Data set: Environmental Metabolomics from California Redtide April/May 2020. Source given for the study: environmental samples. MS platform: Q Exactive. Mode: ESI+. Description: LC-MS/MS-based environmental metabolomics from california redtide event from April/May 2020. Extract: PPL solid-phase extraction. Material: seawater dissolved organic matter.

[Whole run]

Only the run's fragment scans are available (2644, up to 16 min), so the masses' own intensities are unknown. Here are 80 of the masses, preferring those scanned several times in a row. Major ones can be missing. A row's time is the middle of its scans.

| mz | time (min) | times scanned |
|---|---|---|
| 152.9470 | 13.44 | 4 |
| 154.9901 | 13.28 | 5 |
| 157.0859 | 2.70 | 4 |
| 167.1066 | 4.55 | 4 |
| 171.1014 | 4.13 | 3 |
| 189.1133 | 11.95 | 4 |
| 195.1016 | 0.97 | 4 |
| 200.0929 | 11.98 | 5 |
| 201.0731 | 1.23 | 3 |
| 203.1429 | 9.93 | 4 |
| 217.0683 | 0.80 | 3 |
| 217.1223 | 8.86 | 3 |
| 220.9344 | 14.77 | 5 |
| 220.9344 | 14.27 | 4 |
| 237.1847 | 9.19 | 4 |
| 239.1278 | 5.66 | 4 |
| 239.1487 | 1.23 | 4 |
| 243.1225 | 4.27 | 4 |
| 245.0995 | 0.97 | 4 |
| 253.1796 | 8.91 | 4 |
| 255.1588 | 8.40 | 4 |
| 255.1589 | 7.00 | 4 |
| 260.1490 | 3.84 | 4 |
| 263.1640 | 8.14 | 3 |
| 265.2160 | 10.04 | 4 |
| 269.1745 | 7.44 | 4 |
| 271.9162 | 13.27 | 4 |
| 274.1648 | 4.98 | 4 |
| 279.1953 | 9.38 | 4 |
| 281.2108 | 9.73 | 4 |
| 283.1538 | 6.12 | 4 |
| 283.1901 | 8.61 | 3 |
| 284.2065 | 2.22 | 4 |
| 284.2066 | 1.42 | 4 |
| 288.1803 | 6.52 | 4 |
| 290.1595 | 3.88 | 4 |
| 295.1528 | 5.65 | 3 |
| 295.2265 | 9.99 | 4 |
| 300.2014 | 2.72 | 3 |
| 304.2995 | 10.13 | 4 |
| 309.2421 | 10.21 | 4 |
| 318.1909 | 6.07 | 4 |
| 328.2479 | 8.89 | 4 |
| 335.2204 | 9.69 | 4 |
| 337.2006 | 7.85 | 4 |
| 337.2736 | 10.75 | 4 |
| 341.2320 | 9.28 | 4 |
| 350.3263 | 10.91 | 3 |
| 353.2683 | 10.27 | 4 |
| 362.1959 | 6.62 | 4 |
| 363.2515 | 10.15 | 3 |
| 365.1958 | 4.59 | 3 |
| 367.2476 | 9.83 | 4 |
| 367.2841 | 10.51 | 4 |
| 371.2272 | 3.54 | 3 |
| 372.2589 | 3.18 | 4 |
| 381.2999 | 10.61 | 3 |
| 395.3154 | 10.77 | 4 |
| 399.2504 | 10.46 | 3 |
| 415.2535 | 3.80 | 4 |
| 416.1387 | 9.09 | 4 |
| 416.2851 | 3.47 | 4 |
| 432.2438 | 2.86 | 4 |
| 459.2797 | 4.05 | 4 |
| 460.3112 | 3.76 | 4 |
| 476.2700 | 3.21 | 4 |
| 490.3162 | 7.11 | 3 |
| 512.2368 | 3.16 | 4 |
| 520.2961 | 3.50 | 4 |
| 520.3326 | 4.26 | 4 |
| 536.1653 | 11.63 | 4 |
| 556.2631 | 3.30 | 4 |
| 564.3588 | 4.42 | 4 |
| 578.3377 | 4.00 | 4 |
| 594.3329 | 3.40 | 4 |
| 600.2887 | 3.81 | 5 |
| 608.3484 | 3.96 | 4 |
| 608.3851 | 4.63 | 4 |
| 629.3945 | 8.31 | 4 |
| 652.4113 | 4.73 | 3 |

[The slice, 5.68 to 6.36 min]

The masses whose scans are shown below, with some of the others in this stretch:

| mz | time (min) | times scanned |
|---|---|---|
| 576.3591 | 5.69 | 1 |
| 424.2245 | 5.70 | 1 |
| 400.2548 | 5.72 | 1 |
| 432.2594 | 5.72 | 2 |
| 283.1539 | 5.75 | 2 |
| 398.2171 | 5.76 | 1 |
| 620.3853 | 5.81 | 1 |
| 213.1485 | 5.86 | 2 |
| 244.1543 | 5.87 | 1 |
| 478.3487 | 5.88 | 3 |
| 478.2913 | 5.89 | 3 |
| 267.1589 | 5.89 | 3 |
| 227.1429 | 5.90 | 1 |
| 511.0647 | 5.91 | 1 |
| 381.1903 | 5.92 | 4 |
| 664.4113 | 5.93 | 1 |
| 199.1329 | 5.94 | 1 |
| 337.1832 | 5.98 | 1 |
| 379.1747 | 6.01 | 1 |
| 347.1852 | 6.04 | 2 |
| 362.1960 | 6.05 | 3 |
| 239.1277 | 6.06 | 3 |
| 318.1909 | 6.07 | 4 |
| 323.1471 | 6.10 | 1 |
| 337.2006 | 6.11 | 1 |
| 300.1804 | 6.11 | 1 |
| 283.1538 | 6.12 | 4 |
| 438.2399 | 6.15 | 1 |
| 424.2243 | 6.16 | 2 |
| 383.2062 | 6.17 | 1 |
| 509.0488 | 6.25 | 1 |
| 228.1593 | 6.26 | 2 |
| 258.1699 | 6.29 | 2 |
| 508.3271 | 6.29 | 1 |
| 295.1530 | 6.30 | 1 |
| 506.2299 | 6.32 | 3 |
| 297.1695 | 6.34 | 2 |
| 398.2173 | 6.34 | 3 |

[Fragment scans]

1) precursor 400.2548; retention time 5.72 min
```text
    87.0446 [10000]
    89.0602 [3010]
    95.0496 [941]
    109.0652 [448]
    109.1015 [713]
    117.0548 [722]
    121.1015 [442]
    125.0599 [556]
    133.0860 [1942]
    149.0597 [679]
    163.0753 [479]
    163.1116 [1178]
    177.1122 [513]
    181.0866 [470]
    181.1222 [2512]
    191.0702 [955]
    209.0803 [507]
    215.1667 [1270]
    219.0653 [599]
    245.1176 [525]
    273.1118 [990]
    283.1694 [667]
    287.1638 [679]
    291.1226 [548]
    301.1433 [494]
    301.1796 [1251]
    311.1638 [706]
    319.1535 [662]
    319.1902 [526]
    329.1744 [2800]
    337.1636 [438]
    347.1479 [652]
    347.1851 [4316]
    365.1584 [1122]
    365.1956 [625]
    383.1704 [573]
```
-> Fragments with one fitting formula: 163.1116 C11H15O+, 117.0548 C5H9O3+, 95.0496 C6H7O+, 89.0602 C4H9O2+, 87.0446 C4H7O2+. Commonly read as 89.0602 (polyethylene glycol unit), though other structures fit. No confident formula. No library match.

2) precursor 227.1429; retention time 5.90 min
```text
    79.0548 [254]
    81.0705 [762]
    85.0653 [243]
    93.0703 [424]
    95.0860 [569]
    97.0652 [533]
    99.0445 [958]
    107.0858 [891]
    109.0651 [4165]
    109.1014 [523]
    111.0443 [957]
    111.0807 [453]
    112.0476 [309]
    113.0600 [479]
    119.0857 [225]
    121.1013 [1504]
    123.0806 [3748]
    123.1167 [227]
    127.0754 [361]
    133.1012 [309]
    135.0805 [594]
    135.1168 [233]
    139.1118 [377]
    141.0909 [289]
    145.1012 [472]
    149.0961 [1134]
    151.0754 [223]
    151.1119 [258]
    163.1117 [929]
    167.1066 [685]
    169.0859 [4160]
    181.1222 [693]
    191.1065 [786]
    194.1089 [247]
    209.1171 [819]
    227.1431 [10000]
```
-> Losses from the precursor: C6H6 to 149.0961. Peaks explained: 149.0961 C10H13O+, 109.0651 C7H9O+. Likely formula C16H18O ([M+H]+, ion C16H19O+).

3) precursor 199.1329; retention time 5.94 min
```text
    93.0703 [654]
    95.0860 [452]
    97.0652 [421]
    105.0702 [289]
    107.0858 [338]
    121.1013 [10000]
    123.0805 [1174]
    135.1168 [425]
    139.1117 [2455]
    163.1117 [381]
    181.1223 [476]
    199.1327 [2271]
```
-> Losses from the precursor: C2H4O2 to 139.1117. Likely formula C11H18O3 ([M+H]+, ion C11H19O3+). This scan alone may not settle the call.

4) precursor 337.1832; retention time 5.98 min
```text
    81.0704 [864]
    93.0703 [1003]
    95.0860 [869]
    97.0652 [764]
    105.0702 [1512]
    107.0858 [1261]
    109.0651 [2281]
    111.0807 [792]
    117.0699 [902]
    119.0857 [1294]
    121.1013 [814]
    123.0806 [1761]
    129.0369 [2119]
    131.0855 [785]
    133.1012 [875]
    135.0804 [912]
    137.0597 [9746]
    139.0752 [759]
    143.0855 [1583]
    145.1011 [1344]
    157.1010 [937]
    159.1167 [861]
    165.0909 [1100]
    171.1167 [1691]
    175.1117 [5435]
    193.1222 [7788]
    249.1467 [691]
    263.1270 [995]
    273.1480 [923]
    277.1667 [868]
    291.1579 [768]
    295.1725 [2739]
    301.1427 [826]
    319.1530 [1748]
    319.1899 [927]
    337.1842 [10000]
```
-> Losses from the precursor: C2H2O to 295.1725. Tentative formulas, best first: C19H29O3S+ 0.83. If C19H29O3S+: fragment formulas: 295.1725 C17H27O2S+, 193.1222 C12H17O2+, 175.1117 C12H15O+, 137.0597 C8H9O2+, 129.0369 C6H9OS+, 109.0651 C7H9O+. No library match.

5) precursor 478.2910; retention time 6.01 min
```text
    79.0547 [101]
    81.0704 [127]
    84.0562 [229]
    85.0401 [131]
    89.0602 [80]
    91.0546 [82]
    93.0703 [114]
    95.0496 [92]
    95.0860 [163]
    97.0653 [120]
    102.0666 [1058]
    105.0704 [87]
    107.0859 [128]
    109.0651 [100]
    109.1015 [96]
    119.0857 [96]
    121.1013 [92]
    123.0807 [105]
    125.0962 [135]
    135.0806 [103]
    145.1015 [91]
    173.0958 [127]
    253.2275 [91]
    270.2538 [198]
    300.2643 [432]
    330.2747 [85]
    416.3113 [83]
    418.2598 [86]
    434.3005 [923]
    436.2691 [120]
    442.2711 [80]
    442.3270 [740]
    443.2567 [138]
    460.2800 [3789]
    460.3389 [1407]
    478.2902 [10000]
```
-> Peaks explained: 300.2643 C16H34N3O2+, 102.0666 C3H8N3O+. Likely formula C25H39N3O6 ([M+H]+, ion C25H40N3O6+).

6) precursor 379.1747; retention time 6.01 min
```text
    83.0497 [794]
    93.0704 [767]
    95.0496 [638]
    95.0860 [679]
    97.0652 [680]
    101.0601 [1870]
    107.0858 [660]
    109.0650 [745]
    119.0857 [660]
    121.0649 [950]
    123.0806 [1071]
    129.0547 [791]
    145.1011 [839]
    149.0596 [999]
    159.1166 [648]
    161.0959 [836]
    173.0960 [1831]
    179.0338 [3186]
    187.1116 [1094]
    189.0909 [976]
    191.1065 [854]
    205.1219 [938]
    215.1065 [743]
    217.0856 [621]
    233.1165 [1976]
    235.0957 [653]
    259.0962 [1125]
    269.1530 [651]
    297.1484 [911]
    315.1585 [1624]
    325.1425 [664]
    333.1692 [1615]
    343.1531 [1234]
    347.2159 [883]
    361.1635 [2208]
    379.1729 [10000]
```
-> Losses from the precursor: CH2O2 to 333.1692, CH2O2 + H2O to 315.1585, C6H10O4 to 233.1165. Fragments with one fitting formula: 129.0547 C6H9O3+, 121.0649 C8H9O+, 101.0601 C5H9O2+, 93.0704 C7H9+, 83.0497 C5H7O+. No confident formula. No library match.

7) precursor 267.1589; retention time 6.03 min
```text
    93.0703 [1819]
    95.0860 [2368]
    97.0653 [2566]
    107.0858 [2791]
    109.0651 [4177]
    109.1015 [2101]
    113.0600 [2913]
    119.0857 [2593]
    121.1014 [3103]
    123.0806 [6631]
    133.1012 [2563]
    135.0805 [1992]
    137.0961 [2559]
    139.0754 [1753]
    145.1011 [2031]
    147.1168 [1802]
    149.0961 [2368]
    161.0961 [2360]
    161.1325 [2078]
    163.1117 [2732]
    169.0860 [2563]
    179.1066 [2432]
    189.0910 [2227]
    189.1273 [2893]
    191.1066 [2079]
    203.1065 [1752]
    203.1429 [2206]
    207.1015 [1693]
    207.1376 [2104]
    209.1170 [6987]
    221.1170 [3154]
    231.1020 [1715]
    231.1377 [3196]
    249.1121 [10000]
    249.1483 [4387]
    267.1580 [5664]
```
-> Losses from the precursor: H2O to 249.1483, 2 H2O to 231.1377, C2H6O to 221.1170, CH2O2 + H2O to 203.1429. Fragments with one fitting formula: 163.1117 C11H15O+, 119.0857 C9H11+, 113.0600 C6H9O2+, 109.0651 C7H9O+, 107.0858 C8H11+. No confident formula. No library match.

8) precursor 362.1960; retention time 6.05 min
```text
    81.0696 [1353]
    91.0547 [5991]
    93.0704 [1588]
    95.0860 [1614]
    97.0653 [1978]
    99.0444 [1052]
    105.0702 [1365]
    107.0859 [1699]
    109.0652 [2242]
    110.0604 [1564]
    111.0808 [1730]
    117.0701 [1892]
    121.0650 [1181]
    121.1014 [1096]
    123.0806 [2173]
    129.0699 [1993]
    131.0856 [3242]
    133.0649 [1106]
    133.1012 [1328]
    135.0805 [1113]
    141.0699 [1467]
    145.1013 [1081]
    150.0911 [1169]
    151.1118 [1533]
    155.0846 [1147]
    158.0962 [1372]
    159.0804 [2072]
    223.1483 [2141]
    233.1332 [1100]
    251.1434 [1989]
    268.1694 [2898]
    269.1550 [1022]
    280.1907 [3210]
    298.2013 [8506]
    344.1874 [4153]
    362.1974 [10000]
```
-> Losses from the precursor: H2O to 344.1874. Peaks explained: 344.1874 C20H26NO4+, 131.0856 C10H11+, 91.0547 C7H7+. Composition C20H28NO5+; not identified further.

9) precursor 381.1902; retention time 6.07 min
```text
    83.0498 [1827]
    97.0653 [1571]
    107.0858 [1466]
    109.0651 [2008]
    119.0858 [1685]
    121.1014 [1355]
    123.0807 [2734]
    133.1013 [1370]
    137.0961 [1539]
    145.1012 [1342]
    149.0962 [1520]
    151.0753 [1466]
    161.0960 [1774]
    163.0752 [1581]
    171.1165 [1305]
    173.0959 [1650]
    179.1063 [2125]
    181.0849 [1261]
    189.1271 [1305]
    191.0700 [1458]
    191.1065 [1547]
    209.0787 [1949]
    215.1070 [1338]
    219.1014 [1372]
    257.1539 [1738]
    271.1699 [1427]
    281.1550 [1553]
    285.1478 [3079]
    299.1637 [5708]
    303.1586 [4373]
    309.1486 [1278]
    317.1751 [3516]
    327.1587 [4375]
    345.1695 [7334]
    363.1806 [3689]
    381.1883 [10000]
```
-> Losses from the precursor: H2O to 363.1806, 2 H2O to 345.1695, 3 H2O to 327.1587, CH2O2 + H2O to 317.1751. Fragments with one fitting formula: 161.0960 C11H13O+, 119.0858 C9H11+, 109.0651 C7H9O+, 97.0653 C6H9O+, 83.0498 C5H7O+. No confident formula. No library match.

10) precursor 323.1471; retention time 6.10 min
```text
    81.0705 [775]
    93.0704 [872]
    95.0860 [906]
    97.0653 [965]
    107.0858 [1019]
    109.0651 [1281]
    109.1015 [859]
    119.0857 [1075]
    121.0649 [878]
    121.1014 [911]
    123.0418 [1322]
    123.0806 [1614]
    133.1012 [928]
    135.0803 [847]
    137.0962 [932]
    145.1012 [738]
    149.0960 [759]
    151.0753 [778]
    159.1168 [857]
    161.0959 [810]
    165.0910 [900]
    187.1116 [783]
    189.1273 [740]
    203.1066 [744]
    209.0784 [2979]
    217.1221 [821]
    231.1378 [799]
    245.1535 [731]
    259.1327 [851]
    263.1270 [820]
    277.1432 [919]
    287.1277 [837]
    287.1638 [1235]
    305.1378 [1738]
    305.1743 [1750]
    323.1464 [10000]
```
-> Losses from the precursor: H2O to 305.1378, 2 H2O to 287.1277, CH2O2 to 277.1432, CH2O2 + H2O to 259.1327. Likely formula C15H24O6 ([M+Na]+, ion C15H24NaO6+). This scan alone may not settle the call.

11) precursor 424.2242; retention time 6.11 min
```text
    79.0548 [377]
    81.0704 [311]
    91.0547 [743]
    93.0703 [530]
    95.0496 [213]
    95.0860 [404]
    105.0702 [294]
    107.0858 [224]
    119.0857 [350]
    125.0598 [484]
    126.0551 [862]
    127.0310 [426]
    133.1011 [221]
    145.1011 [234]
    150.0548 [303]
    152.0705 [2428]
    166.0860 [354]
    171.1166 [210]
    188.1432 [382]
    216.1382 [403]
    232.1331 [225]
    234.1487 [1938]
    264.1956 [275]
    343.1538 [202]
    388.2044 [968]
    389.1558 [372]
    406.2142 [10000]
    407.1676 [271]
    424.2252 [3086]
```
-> Losses from the precursor: H2O to 406.2142. Assigned product ions: 406.2142 C23H33ClNO3+, 388.2044 C23H31ClNO2+, 234.1487 C14H20NO2+, 152.0705 C8H10NO2+. Likely formula C23H34ClNO4 ([M+H]+, ion C23H35ClNO4+).

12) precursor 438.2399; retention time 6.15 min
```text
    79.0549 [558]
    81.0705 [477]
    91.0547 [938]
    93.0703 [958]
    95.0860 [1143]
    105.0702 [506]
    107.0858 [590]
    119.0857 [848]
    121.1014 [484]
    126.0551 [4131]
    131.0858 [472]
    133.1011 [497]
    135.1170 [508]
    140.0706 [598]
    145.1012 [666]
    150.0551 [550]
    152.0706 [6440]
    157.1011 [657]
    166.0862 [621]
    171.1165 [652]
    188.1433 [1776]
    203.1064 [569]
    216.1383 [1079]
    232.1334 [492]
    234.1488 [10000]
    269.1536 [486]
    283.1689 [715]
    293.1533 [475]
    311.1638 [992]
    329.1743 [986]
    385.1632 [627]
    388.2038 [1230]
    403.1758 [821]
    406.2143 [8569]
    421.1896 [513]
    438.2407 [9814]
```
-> Losses from the precursor: CH4O to 406.2143. Fragments with one fitting formula: 152.0706 C8H10NO2+, 126.0551 C6H8NO2+, 95.0860 C7H11+, 93.0703 C7H9+, 91.0547 C7H7+. No confident formula. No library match.

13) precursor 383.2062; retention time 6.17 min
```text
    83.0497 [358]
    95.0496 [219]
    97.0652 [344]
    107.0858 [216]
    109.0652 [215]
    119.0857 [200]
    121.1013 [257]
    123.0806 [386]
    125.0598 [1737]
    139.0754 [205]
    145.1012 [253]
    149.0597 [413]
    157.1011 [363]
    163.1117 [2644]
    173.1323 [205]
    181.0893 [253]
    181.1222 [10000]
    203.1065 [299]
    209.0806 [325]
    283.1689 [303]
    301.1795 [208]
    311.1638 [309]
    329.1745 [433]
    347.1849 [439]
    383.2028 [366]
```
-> Fragments: 181.1222 C11H17O2+, 163.1117 C11H15O+. Likely formula C20H30O7 ([M+H]+, ion C20H31O7+).

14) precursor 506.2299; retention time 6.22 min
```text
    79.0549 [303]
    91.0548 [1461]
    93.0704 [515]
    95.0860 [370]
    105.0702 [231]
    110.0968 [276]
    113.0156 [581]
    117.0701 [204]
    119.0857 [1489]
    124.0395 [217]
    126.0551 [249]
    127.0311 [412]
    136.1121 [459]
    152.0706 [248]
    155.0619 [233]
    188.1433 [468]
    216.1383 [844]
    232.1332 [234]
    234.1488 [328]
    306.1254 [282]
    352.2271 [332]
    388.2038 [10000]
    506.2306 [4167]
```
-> Fragments with one fitting formula: 119.0857 C9H11+, 93.0704 C7H9+, 91.0548 C7H7+. Tentative formulas, best first: C26H37NO7P+ 0.39. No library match.

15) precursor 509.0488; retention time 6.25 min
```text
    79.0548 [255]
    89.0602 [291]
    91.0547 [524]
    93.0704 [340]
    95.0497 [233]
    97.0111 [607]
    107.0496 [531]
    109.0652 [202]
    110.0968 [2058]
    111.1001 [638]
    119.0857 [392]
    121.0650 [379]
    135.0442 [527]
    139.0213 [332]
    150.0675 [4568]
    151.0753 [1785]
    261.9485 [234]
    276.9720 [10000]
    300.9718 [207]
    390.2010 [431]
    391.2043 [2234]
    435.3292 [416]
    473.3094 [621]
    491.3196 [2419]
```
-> Fragments with one fitting formula: 110.0968 C7H12N+, 107.0496 C7H7O+, 91.0547 C7H7+. No confident formula. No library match.

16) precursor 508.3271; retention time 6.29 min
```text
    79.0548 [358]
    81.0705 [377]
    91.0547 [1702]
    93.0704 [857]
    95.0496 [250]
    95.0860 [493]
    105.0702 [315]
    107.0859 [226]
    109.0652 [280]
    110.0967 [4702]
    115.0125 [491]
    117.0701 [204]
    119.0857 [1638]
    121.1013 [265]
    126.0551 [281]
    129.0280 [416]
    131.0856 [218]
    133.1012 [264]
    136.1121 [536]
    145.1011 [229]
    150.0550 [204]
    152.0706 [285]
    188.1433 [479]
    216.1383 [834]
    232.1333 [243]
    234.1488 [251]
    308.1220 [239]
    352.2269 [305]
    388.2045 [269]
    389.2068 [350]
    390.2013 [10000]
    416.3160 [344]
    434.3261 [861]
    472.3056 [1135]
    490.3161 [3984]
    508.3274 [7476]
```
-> Likely formula C28H45NO7 ([M+H]+, ion C28H46NO7+). This scan alone may not settle the call.

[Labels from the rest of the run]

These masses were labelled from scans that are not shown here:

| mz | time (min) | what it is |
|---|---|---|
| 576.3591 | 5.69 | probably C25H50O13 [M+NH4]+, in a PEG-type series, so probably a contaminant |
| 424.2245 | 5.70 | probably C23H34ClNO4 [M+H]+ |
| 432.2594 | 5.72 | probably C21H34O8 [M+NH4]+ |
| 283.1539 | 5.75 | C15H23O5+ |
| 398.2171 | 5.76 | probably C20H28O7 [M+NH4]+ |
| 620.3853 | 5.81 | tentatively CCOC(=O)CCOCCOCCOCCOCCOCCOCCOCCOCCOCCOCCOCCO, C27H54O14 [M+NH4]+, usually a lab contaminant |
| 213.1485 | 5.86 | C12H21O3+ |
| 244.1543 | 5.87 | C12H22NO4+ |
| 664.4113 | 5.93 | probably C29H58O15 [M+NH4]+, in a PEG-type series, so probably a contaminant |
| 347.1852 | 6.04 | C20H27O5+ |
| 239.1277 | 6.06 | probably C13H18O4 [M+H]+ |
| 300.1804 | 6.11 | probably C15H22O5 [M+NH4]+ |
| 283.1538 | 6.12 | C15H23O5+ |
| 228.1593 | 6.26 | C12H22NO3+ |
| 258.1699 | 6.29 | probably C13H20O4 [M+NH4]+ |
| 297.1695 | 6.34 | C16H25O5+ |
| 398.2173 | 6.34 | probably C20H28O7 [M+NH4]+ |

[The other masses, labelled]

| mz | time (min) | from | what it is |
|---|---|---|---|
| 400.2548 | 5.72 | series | likely an ethoxylated polymer, one of a series with steps of C2H4O |
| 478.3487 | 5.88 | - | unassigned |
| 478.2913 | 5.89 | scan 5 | probably C25H39N3O6 [M+H]+ |
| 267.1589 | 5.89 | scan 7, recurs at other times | unassigned (perhaps background, or a peak's tail) |
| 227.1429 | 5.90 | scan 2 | probably C16H18O [M+H]+ |
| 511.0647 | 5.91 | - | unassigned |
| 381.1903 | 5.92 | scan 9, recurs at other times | unassigned (perhaps background, or a peak's tail) |
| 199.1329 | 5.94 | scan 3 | probably C11H18O3 [M+H]+ |
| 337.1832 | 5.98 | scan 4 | unassigned |
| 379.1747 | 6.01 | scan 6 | unassigned |
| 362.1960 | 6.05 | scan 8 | C20H28NO5+ |
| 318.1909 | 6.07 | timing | probably [M+NH4]+ of the molecule that gives 323.1471 (C15H24O6) |
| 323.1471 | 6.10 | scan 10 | probably C15H24O6 [M+Na]+ |
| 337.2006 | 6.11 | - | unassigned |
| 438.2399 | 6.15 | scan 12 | unassigned |
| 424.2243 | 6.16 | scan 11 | probably C23H34ClNO4 [M+H]+ |
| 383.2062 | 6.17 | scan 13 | probably C20H30O7 [M+H]+ |
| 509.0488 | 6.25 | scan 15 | unassigned |
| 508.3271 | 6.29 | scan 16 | probably C28H45NO7 [M+H]+ |
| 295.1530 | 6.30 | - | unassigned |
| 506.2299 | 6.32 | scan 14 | unassigned |

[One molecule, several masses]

- At 6.10 min, 2 masses probably come from one molecule, C15H24O6: 323.1471 [M+Na]+ and 318.1909 [M+NH4]+.